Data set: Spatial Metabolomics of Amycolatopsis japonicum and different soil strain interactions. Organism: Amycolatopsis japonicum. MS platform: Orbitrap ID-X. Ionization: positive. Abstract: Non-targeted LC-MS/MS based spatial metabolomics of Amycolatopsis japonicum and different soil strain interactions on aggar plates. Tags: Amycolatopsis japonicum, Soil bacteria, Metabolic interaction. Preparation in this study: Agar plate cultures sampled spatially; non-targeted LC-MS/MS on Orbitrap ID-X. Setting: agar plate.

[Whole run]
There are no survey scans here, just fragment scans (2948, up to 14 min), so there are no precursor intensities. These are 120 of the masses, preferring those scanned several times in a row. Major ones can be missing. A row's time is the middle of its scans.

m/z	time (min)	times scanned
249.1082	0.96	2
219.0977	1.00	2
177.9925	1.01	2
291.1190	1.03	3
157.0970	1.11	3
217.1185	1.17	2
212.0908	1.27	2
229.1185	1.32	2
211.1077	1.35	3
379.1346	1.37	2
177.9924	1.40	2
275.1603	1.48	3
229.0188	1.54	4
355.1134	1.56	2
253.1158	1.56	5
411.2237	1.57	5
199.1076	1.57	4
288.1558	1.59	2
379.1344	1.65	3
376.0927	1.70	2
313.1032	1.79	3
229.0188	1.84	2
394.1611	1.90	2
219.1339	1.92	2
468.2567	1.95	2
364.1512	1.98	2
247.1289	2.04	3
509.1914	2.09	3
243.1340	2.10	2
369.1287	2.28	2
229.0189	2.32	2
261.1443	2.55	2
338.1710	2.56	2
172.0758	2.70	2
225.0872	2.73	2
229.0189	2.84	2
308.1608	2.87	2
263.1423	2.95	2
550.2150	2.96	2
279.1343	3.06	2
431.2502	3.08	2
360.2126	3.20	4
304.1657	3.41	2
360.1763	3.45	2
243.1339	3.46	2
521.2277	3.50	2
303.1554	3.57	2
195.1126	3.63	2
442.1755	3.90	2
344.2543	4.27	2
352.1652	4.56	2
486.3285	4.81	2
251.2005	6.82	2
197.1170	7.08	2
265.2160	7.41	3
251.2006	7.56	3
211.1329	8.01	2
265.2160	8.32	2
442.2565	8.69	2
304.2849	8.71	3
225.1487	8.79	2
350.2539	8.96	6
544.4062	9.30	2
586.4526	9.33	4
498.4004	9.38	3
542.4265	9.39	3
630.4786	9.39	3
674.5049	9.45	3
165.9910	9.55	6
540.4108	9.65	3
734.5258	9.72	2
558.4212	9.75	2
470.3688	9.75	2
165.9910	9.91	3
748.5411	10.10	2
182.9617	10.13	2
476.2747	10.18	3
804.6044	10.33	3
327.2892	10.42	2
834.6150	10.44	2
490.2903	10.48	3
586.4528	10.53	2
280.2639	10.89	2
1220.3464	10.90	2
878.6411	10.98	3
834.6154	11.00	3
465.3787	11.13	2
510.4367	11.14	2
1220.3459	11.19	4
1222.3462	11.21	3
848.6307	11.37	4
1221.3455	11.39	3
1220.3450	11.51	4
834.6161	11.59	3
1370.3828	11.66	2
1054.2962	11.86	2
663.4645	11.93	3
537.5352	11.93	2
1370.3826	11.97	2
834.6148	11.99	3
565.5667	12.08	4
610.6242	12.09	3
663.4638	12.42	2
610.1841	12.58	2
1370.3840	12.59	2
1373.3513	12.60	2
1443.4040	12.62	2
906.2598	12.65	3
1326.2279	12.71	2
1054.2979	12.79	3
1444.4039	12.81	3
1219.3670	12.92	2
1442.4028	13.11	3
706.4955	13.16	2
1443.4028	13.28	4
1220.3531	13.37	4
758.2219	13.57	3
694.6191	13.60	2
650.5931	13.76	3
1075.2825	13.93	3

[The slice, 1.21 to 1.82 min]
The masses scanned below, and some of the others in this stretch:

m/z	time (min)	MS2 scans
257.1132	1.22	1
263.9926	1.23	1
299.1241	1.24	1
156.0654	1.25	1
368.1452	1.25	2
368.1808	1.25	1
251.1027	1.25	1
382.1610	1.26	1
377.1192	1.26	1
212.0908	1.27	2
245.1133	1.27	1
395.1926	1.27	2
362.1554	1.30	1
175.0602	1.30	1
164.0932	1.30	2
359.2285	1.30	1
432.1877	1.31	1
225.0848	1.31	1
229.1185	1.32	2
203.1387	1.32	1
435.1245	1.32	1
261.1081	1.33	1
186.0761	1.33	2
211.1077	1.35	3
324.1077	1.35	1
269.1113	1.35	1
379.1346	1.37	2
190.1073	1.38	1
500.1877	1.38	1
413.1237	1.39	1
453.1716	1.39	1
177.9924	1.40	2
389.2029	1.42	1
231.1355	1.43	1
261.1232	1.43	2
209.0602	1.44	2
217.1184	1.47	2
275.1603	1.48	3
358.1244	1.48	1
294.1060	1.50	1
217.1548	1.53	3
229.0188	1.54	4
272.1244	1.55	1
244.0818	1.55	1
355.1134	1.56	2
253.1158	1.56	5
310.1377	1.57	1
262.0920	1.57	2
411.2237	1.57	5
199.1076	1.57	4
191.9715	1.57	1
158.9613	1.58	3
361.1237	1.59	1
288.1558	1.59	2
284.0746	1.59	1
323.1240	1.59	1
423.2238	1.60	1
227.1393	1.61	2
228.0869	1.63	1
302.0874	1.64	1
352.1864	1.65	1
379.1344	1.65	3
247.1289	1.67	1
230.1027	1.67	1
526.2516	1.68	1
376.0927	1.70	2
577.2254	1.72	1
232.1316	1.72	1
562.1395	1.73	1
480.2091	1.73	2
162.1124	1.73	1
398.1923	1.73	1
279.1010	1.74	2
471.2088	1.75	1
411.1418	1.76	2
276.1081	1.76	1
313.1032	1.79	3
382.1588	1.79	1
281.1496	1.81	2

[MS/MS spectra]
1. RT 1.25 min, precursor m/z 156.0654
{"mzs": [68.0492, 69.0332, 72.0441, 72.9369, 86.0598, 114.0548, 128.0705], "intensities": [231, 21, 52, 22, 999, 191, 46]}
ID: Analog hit: 5-aminolevulinic acid | NCC(=O)CCC(=O)O | [M+H-H2O]+ | delta +42.0106 | +C2H2O. That gives C7H10NO3+. Likely change: an acetyl group added. The scaffold is a hypothesis.
Fragment ions:
  128.0705: C6H10NO2+
  114.0548: C5H8NO2+
  86.0598: C4H8NO+
  72.0441: C3H6NO+
  69.0332: C4H5O+
  68.0492: C4H6N+

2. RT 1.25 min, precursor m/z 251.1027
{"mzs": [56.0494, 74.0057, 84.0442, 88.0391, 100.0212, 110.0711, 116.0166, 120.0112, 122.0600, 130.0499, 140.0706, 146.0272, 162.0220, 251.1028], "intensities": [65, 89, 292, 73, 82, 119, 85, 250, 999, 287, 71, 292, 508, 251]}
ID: Ion formula C12H15N2O4+; adduct and structure open. Class: Carboxylic acids and derivatives.
Fragment ions:
  251.1028: C12H15N2O4+ (precursor)
  140.0706: C7H10NO2+
  130.0499: C5H8NO3+
  122.0600: C7H8NO+
  88.0391: C3H6NO2+
  84.0442: C4H6NO+
  56.0494: C3H6N+

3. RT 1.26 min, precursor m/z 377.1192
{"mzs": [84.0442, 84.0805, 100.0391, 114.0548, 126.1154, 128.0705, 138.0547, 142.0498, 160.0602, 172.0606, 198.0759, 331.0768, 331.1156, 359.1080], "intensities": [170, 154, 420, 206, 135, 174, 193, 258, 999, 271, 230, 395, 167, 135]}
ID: Likely formula C14H20N2O10 ([M+H]+, ion C14H21N2O10+). Class: Carboxylic acids and derivatives.
Fragment ions:
  359.1080: C14H19N2O9+
  331.0768: C12H15N2O9+
  198.0759: C9H12NO4+
  172.0606: C7H10NO4+
  160.0602: C6H10NO4+
  142.0498: C6H8NO3+
  138.0547: C7H8NO2+
  128.0705: C6H10NO2+
  114.0548: C5H8NO2+
  100.0391: C4H6NO2+
  84.0805: C5H10N+
  84.0442: C4H6NO+

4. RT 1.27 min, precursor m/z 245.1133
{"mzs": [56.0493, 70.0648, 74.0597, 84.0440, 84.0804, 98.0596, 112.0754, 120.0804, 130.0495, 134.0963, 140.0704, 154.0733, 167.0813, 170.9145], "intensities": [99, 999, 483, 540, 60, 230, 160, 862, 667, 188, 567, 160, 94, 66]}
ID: Ion formula C10H17N2O5+; adduct and structure open. Class: Carboxylic acids and derivatives.
Fragment ions:
  167.0813: C8H11N2O2+
  154.0733: C7H10N2O2+•
  140.0704: C7H10NO2+
  134.0963: C9H12N+
  130.0495: C5H8NO3+
  120.0804: C8H10N+
  112.0754: C6H10NO+
  98.0596: C5H8NO+
  84.0804: C5H10N+
  84.0440: C4H6NO+
  74.0597: C3H8NO+
  70.0648: C4H8N+
  56.0493: C3H6N+

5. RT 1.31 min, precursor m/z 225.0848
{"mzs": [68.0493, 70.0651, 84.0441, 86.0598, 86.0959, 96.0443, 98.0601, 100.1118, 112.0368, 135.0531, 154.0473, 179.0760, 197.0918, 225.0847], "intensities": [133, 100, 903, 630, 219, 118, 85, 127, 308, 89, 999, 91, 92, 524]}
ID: Likely formula C8H14N2O4 ([M+Na]+, ion C8H14N2NaO4+). Class: Carboxylic acids and derivatives.
Fragment ions:
  225.0847: C8H14N2NaO4+ (precursor)
  154.0473: C5H9NNaO3+
  135.0531: C5H8N2NaO+
  112.0368: C3H7NNaO2+
  100.1118: C6H14N+
  98.0601: C5H8NO+
  96.0443: C5H6NO+
  86.0959: C5H12N+
  86.0598: C4H8NO+
  84.0441: C4H6NO+
  70.0651: C4H8N+
  68.0493: C4H6N+
Ranked candidates for C8H14N2O4 [M+Na]+:
  Hydroxyprolyl-Alanine, CC(NC(=O)C1CC(O)CN1)C(=O)O, p=0.41
  2-[[(2S)-2-acetamidopropanoyl]amino]propanoic acid, CC(=O)NC(C)C(=O)NC(C)C(=O)O, p=0.04
  not listed, p=0.55

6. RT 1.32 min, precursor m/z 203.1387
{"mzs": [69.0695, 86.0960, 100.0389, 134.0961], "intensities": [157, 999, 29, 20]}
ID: Likely formula C9H18N2O3 ([M+H]+, ion C9H19N2O3+). Class: Carboxylic acids and derivatives.
Fragment ions:
  86.0960: C5H12N+
  69.0695: C5H9+
Ranked candidates for C9H18N2O3 [M+H]+:
  Ala-Ile, CCC(C)C(NC(=O)C(C)N)C(=O)O, p=0.24
  Ala-Leu, CC(C)CC(NC(=O)C(C)N)C(=O)O, p=0.04
  not listed, p=0.72

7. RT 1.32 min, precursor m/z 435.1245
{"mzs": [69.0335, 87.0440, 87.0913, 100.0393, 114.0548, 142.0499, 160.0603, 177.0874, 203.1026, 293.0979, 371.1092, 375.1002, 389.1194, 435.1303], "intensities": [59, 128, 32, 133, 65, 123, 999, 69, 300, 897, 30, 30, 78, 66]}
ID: Tentative composition C16H23N2O12+. Class: Carboxylic acids and derivatives.
Fragment ions:
  389.1194: C15H21N2O10+
  293.0979: C10H17N2O8+
  203.1026: C8H15N2O4+
  177.0874: C6H13N2O4+
  160.0603: C6H10NO4+
  142.0499: C6H8NO3+
  114.0548: C5H8NO2+
  100.0393: C4H6NO2+
  87.0440: C4H7O2+
  69.0335: C4H5O+

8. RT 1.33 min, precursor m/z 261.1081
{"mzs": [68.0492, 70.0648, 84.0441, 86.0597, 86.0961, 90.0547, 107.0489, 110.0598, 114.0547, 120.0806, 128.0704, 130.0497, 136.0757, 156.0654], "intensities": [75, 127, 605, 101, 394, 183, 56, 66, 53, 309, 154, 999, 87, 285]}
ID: Likely formula C10H16N2O6 ([M+H]+, ion C10H17N2O6+). Class: Carboxylic acids and derivatives.
Fragment ions:
  156.0654: C7H10NO3+
  136.0757: C8H10NO+
  130.0497: C5H8NO3+
  128.0704: C6H10NO2+
  120.0806: C8H10N+
  114.0547: C5H8NO2+
  110.0598: C6H8NO+
  107.0489: C7H7O+
  90.0547: C3H8NO2+
  86.0961: C5H12N+
  86.0597: C4H8NO+
  84.0441: C4H6NO+
  70.0648: C4H8N+
  68.0492: C4H6N+
Ranked candidates for C10H16N2O6 [M+H]+:
  CC(=O)NC(CCC(=O)NC(C)C(=O)O)C(=O)O (in silico), p=0.18
  not listed, p=0.82

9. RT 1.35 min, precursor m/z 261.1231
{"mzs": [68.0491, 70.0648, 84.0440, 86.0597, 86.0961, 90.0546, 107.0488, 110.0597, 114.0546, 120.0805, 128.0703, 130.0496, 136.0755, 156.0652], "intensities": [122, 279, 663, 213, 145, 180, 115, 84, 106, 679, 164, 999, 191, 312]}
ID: Tentative composition C14H17N2O3+.
Fragment ions:
  156.0652: C7H10NO3+
  136.0755: C8H10NO+
  130.0496: C5H8NO3+
  128.0703: C6H10NO2+
  120.0805: C8H10N+
  114.0546: C5H8NO2+
  110.0597: C6H8NO+
  107.0488: C7H7O+
  90.0546: C3H8NO2+
  86.0961: C5H12N+
  86.0597: C4H8NO+
  84.0440: C4H6NO+
  70.0648: C4H8N+
  68.0491: C4H6N+

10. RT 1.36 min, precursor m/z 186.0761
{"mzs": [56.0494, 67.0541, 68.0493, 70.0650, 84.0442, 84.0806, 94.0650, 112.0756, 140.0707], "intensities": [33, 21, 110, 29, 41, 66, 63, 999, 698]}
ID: Ion formula C8H12NO4+; adduct and structure open.
Fragment ions:
  140.0707: C7H10NO2+
  112.0756: C6H10NO+
  94.0650: C6H8N+
  84.0806: C5H10N+
  84.0442: C4H6NO+
  68.0493: C4H6N+

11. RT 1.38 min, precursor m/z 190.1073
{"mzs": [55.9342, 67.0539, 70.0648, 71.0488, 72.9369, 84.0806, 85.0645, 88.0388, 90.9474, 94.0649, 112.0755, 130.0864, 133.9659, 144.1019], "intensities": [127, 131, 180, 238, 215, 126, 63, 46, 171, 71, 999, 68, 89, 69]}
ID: Ion formula C8H16NO4+; adduct and structure open.
Fragment ions:
  144.1019: C7H14NO2+
  130.0864: C6H12NO2+
  112.0755: C6H10NO+
  94.0649: C6H8N+
  88.0388: C3H6NO2+
  85.0645: C5H9O+
  84.0806: C5H10N+
  71.0488: C4H7O+
  70.0648: C4H8N+
  67.0539: C5H7+

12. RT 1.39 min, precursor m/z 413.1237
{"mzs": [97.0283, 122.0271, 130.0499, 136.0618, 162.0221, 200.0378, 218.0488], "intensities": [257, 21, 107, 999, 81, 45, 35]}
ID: Likely formula C15H20N6O6S ([M+H]+, ion C15H21N6O6S+). Class: 5'-deoxyribonucleosides.
Fragment ions:
  200.0378: C8H10NO3S+
  162.0221: C5H8NO3S+
  136.0618: C5H6N5+
  130.0499: C5H8NO3+
  97.0283: C5H5O2+
Ranked candidates for C15H20N6O6S [M+H]+:
  CC(=O)NC(CSCC1OC(n2cnc3c(N)ncnc32)C(O)C1O)C(=O)O (in silico), p=0.22
  not listed, p=0.78

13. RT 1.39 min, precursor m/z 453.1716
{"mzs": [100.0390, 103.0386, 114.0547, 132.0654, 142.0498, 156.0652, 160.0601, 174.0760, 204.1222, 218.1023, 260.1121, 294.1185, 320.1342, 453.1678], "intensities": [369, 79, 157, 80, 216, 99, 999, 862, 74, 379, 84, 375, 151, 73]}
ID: Likely formula C17H28N2O12 ([M+H]+, ion C17H29N2O12+). Class: Carboxylic acids and derivatives.
Fragment ions:
  453.1678: C17H29N2O12+ (precursor)
  320.1342: C13H22NO8+
  294.1185: C11H20NO8+
  260.1121: C11H18NO6+
  218.1023: C9H16NO5+
  204.1222: C9H18NO4+
  174.0760: C7H12NO4+
  160.0601: C6H10NO4+
  156.0652: C7H10NO3+
  142.0498: C6H8NO3+
  132.0654: C5H10NO3+
  114.0547: C5H8NO2+
  103.0386: C4H7O3+
  100.0390: C4H6NO2+

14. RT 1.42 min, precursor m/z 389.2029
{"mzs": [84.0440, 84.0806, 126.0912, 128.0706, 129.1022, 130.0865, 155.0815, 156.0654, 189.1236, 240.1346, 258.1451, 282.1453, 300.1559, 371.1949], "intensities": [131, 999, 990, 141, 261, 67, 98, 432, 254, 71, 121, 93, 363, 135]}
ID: Likely formula C16H28N4O7 ([M+H]+, ion C16H29N4O7+). Class: Carboxylic acids and derivatives.
Fragment ions:
  258.1451: C11H20N3O4+
  240.1346: C11H18N3O3+
  189.1236: C8H17N2O3+
  156.0654: C7H10NO3+
  155.0815: C7H11N2O2+
  130.0865: C6H12NO2+
  129.1022: C6H13N2O+
  128.0706: C6H10NO2+
  126.0912: C7H12NO+
  84.0806: C5H10N+
  84.0440: C4H6NO+

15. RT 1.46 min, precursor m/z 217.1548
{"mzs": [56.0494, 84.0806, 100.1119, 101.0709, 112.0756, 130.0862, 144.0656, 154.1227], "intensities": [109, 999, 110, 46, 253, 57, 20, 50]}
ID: Ion formula C10H21N2O3+; adduct and structure open. Class: Carboxylic acids and derivatives.
Fragment ions:
  154.1227: C9H16NO+
  130.0862: C6H12NO2+
  112.0756: C6H10NO+
  101.0709: C4H9N2O+
  100.1119: C6H14N+
  84.0806: C5H10N+
  56.0494: C3H6N+

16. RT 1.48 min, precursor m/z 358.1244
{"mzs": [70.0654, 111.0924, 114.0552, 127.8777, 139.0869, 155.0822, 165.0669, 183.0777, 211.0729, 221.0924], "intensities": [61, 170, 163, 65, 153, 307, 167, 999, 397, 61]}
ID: Tentative composition C14H20N3O8+. This ion alone may not settle the call.

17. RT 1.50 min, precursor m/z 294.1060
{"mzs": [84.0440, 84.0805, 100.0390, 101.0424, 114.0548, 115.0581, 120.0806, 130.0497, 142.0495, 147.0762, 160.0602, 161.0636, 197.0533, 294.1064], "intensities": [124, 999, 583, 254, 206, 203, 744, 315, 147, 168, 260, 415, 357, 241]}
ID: Likely formula C11H17N3O5 ([M+Na]+, ion C11H17N3NaO5+). This ion alone may not settle the call.
Fragment ions:
  294.1064: C11H17N3NaO5+ (precursor)
  197.0533: C6H10N2NaO4+
  160.0602: C6H10NO4+
  147.0762: C5H11N2O3+
  142.0495: C6H8NO3+
  130.0497: C5H8NO3+
  120.0806: C8H10N+
  114.0548: C5H8NO2+
  100.0390: C4H6NO2+
  84.0805: C5H10N+
  84.0440: C4H6NO+

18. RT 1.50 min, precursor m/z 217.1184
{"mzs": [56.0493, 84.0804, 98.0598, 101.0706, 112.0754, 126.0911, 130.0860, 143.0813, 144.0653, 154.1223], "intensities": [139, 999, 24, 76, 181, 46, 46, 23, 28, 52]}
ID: Likely formula C9H16N2O4 ([M+H]+, ion C9H17N2O4+). Class: Carboxylic acids and derivatives.
Fragment ions:
  130.0860: C6H12NO2+
  126.0911: C7H12NO+
  112.0754: C6H10NO+
  101.0706: C4H9N2O+
  84.0804: C5H10N+
  56.0493: C3H6N+
Ranked candidates for C9H16N2O4 [M+H]+:
  2,5-Bis(acetylamino)pentanoic acid, CC(=O)NCCCC(NC(C)=O)C(=O)O, p=0.08
  CCC(=O)NCCC(NC(C)=O)C(=O)O (in silico), p=0.03
  not listed, p=0.89

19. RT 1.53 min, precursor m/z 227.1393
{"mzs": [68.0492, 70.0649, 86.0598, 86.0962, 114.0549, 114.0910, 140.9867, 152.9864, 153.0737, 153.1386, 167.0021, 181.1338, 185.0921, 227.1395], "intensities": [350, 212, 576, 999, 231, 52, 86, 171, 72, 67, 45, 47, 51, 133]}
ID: Tentative: cyclo(L-Leu-L-4-Hyp) (C11H18N2O3, [M+H]+), CC(C)CC1NC(=O)C2CC(O)CN2C1=O, or a close isomer. Belongs to Organic acids and derivatives / Carboxylic acids and derivatives.
Fragment ions:
  227.1395: C11H19N2O3+ (precursor)
  181.1338: C10H17N2O+
  153.1386: C9H17N2+
  114.0910: C6H12NO+
  114.0549: C5H8NO2+
  86.0962: C5H12N+
  86.0598: C4H8NO+
  70.0649: C4H8N+
  68.0492: C4H6N+

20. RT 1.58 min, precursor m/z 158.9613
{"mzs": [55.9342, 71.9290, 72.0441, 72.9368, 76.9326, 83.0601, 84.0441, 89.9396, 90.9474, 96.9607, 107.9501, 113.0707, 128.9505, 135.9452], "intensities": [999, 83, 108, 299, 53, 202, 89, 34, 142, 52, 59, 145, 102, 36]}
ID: Likely salt cluster ion.

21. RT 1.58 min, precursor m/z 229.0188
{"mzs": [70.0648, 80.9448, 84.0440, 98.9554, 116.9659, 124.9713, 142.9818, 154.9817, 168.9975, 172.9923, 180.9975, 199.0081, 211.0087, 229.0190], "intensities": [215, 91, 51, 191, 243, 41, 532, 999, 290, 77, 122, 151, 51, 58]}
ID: Mass differences fit CH2O to 199.0081, C2H4O2 to 168.9975.

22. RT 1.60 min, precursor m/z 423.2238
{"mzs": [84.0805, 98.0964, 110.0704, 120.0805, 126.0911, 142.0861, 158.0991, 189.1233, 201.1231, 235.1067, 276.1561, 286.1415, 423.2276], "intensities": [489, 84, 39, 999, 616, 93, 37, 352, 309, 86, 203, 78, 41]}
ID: Likely formula C20H30N4O6 ([M+H]+, ion C20H31N4O6+).
Fragment ions:
  423.2276: C20H31N4O6+ (precursor)
  235.1067: C12H15N2O3+
  201.1231: C9H17N2O3+
  189.1233: C8H17N2O3+
  142.0861: C7H12NO2+
  126.0911: C7H12NO+
  120.0805: C8H10N+
  98.0964: C6H12N+
  84.0805: C5H10N+
Ranked candidates for C20H30N4O6 [M+H]+:
  CC(=O)NCCCCC(NC(=O)C(CO)NC(=O)C(N)Cc1ccccc1)C(=O)O (in silico), p=0.20
  not listed, p=0.80

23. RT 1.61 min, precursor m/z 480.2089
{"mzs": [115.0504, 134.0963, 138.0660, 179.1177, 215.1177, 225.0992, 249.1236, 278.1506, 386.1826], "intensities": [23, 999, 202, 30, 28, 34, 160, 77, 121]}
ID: Tentative composition C21H30N5O8+. This ion alone may not settle the call.
Fragment ions:
  386.1826: C19H24N5O4+
  249.1236: C13H17N2O3+
  138.0660: C6H8N3O+
  134.0963: C9H12N+

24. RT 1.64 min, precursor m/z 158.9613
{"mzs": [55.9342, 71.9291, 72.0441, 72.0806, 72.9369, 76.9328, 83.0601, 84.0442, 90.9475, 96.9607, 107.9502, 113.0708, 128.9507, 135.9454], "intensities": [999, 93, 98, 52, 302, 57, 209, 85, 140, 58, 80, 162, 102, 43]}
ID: Likely salt cluster ion.

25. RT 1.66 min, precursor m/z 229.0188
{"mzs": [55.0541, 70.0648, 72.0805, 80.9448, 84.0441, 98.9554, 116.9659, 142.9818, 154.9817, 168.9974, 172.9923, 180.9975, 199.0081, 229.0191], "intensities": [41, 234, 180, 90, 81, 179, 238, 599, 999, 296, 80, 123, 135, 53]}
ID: Mass differences fit CH2O to 199.0081, C2H4O2 to 168.9974.

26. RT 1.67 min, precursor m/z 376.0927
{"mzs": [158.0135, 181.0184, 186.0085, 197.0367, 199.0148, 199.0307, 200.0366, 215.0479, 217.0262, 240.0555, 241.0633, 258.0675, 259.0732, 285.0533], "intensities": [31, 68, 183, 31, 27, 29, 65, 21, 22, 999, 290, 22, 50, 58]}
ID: Probably not a sample metabolite as such: iron adduct ion, FeC13H24N2O7+.

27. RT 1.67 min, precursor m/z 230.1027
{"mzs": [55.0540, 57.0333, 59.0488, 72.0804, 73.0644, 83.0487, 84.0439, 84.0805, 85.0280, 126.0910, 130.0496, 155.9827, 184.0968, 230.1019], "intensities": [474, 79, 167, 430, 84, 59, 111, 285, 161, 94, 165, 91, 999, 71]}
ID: Likely formula C10H15NO5 ([M+H]+, ion C10H16NO5+). Class: Carboxylic acids and derivatives.
Fragment ions:
  230.1019: C10H16NO5+ (precursor)
  184.0968: C9H14NO3+
  130.0496: C5H8NO3+
  126.0910: C7H12NO+
  85.0280: C4H5O2+
  84.0805: C5H10N+
  84.0439: C4H6NO+
  83.0487: C5H7O+
  73.0644: C4H9O+
  72.0804: C4H10N+
  59.0488: C3H7O+
  57.0333: C3H5O+
  55.0540: C4H7+
Ranked candidates for C10H15NO5 [M+H]+:
  CC(C)C(C(=O)O)N1C(=O)CCC1C(=O)O (in silico), p=0.16
  CC(C)C(C(=O)O)N1CC(C(=O)O)CC1=O, p=0.05
  not listed, p=0.79

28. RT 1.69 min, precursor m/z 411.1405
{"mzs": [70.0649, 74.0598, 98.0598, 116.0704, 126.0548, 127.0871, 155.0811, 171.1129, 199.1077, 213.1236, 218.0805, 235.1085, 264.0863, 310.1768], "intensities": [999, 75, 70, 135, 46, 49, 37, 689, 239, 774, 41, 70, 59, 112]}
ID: Small ions: 171.1129 C8H15N2O2+, 116.0704 C5H10NO2+, 98.0598 C5H8NO+, 74.0598 C3H8NO+, 70.0649 C4H8N+. Ranked ion formulas (unconfirmed): C18H23N2O9+ 0.16.

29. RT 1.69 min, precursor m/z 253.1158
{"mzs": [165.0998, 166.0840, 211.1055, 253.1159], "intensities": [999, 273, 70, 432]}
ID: Likely N,N'-Diacetyl-lysine, CC(=O)NCCCCC(NC(C)=O)C(=O)O (C10H18N2O4, [M+Na]+). Class: Carboxylic acids and derivatives.
Fragment ions:
  253.1159: C10H18N2NaO4+ (precursor)
  211.1055: C8H16N2NaO3+
  166.0840: C7H13NNaO2+
  165.0998: C7H14N2NaO+
Ranked candidates for C10H18N2O4 [M+Na]+:
  N,N'-Diacetyl-lysine, CC(=O)NCCCCC(NC(C)=O)C(=O)O, p=0.80
  not listed, p=0.20

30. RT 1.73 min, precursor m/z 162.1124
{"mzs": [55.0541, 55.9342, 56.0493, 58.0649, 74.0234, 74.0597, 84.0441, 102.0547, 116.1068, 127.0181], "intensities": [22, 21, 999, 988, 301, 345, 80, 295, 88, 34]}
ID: Ion formula C7H16NO3+; adduct and structure open. Class: Carboxylic acids and derivatives.
Fragment ions:
  116.1068: C6H14NO+
  102.0547: C4H8NO2+
  84.0441: C4H6NO+
  74.0597: C3H8NO+
  74.0234: C2H4NO2+
  58.0649: C3H8N+
  56.0493: C3H6N+

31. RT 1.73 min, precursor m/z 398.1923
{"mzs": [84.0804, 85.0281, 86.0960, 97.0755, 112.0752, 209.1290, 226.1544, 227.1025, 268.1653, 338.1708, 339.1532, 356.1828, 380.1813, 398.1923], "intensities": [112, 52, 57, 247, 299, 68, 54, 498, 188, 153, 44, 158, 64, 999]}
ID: Tentative composition C18H28N3O7+.
Fragment ions:
  398.1923: C18H28N3O7+ (precursor)
  380.1813: C18H26N3O6+
  338.1708: C16H24N3O5+
  268.1653: C13H22N3O3+
  227.1025: C10H15N2O4+
  226.1544: C11H20N3O2+
  209.1290: C11H17N2O2+
  112.0752: C6H10NO+
  97.0755: C5H9N2+
  86.0960: C5H12N+
  85.0281: C4H5O2+
  84.0804: C5H10N+

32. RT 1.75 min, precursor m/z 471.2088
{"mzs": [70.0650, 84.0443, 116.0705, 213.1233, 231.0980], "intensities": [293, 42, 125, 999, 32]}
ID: Ion formula C20H31N4O9+; adduct and structure open. Class: Polypeptides.
Fragment ions:
  213.1233: C10H17N2O3+
  116.0705: C5H10NO2+
  84.0443: C4H6NO+
  70.0650: C4H8N+

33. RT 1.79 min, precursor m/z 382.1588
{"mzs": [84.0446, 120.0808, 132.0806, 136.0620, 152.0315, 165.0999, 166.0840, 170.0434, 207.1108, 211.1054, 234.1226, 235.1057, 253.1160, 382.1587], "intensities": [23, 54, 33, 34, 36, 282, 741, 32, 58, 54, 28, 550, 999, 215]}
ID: Likely formula C15H25N3O7 ([M+Na]+, ion C15H25N3NaO7+). Class: Carboxylic acids and derivatives.
Fragment ions:
  382.1587: C15H25N3NaO7+ (precursor)
  253.1160: C10H18N2NaO4+
  235.1057: C10H16N2NaO3+
  211.1054: C8H16N2NaO3+
  207.1108: C9H16N2NaO2+
  166.0840: C7H13NNaO2+
  165.0999: C7H14N2NaO+
  120.0808: C8H10N+
Ranked candidates for C15H25N3O7 [M+Na]+:
  CC(=O)NCCCCC(NC(C)=O)C(=O)NC(CCC(=O)O)C(=O)O (in silico), p=0.15
  not listed, p=0.85

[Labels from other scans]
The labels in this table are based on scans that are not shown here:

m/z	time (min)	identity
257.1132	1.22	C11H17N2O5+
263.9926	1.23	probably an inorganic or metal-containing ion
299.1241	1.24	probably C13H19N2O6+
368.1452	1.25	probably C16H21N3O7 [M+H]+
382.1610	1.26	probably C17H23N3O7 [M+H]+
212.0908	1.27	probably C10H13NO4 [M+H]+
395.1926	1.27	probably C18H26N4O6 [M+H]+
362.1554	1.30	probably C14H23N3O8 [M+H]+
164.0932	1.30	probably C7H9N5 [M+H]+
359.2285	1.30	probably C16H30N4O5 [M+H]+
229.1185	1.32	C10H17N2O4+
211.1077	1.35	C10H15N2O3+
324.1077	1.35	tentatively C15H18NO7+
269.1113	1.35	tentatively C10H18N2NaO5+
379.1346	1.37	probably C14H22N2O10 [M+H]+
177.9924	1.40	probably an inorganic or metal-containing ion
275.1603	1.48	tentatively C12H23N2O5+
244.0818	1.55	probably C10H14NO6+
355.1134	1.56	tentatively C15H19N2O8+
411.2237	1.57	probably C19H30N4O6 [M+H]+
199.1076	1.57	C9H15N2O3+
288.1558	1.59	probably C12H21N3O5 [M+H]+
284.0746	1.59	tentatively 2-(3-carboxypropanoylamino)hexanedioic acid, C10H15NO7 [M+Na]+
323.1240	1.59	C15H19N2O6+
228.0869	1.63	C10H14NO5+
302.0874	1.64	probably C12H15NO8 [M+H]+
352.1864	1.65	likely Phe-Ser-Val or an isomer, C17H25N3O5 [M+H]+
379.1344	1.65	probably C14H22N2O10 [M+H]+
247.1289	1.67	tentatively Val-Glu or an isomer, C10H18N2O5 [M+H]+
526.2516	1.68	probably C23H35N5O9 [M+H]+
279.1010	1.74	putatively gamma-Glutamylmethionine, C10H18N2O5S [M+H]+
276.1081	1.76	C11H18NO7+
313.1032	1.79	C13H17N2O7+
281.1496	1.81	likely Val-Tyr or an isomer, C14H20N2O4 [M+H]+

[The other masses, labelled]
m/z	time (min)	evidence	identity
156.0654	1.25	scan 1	C7H10NO3+
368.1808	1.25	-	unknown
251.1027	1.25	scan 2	C12H15N2O4+
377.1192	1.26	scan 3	probably C14H20N2O10 [M+H]+
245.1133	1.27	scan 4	C10H17N2O5+
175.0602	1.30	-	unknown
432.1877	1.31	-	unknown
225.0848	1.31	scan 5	probably C8H14N2O4 [M+Na]+
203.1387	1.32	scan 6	probably C9H18N2O3 [M+H]+
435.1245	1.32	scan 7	tentatively C16H23N2O12+
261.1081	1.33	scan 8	probably C10H16N2O6 [M+H]+
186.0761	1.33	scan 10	C8H12NO4+
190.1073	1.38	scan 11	C8H16NO4+
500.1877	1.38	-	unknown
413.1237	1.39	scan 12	probably C15H20N6O6S [M+H]+
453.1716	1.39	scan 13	probably C17H28N2O12 [M+H]+
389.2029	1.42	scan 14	probably C16H28N4O7 [M+H]+
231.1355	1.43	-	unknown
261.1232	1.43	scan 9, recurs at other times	tentatively C14H17N2O3+ (perhaps background, or a peak's tail)
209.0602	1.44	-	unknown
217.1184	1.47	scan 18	probably C9H16N2O4 [M+H]+
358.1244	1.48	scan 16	tentatively C14H20N3O8+
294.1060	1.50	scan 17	probably C11H17N3O5 [M+Na]+
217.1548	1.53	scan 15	C10H21N2O3+
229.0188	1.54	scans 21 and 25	unknown
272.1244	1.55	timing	probably [M+H]+ of the molecule that gives 294.1060 (C11H17N3O5)
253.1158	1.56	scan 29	likely N,N'-Diacetyl-lysine, C10H18N2O4 [M+Na]+
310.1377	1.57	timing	probably [M+Na]+ of the molecule that gives 288.1558 (C12H21N3O5)
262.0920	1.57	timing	probably [M+H]+ of the molecule that gives 284.0746 (tentatively 2-(3-carboxypropanoylamino)hexanedioic acid)
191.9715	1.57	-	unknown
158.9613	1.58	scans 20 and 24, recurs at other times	probably a salt cluster ion (perhaps background, or a peak's tail)
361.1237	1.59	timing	probably [M+H-H2O]+ of the molecule that gives 379.1344 (C14H22N2O10)
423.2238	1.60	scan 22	probably C20H30N4O6 [M+H]+
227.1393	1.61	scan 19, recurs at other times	tentatively cyclo(L-Leu-L-4-Hyp) or an isomer, C11H18N2O3 [M+H]+ (perhaps background, or a peak's tail)
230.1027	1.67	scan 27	probably C10H15NO5 [M+H]+
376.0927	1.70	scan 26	probably an iron adduct ion
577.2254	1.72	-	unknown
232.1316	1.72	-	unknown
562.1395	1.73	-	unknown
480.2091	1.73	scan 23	tentatively C21H30N5O8+
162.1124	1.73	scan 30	C7H16NO3+
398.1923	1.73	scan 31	tentatively C18H28N3O7+
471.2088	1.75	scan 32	C20H31N4O9+
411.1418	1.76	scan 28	unknown
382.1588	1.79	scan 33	probably C15H25N3O7 [M+Na]+

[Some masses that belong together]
- At 1.50 min, 2 masses probably come from one molecule, C11H17N3O5: 294.1060 [M+Na]+ and 272.1244 [M+H]+.
- At 1.59 min, 2 masses probably come from one molecule, C12H21N3O5: 288.1558 [M+H]+ and 310.1377 [M+Na]+.
- At 1.59 min, 2 masses probably come from one molecule, tentatively 2-(3-carboxypropanoylamino)hexanedioic acid (C10H15NO7): 284.0746 [M+Na]+ and 262.0920 [M+H]+.
- At 1.65 min, 2 masses probably come from one molecule, C14H22N2O10: 379.1344 [M+H]+ and 361.1237 [M+H-H2O]+.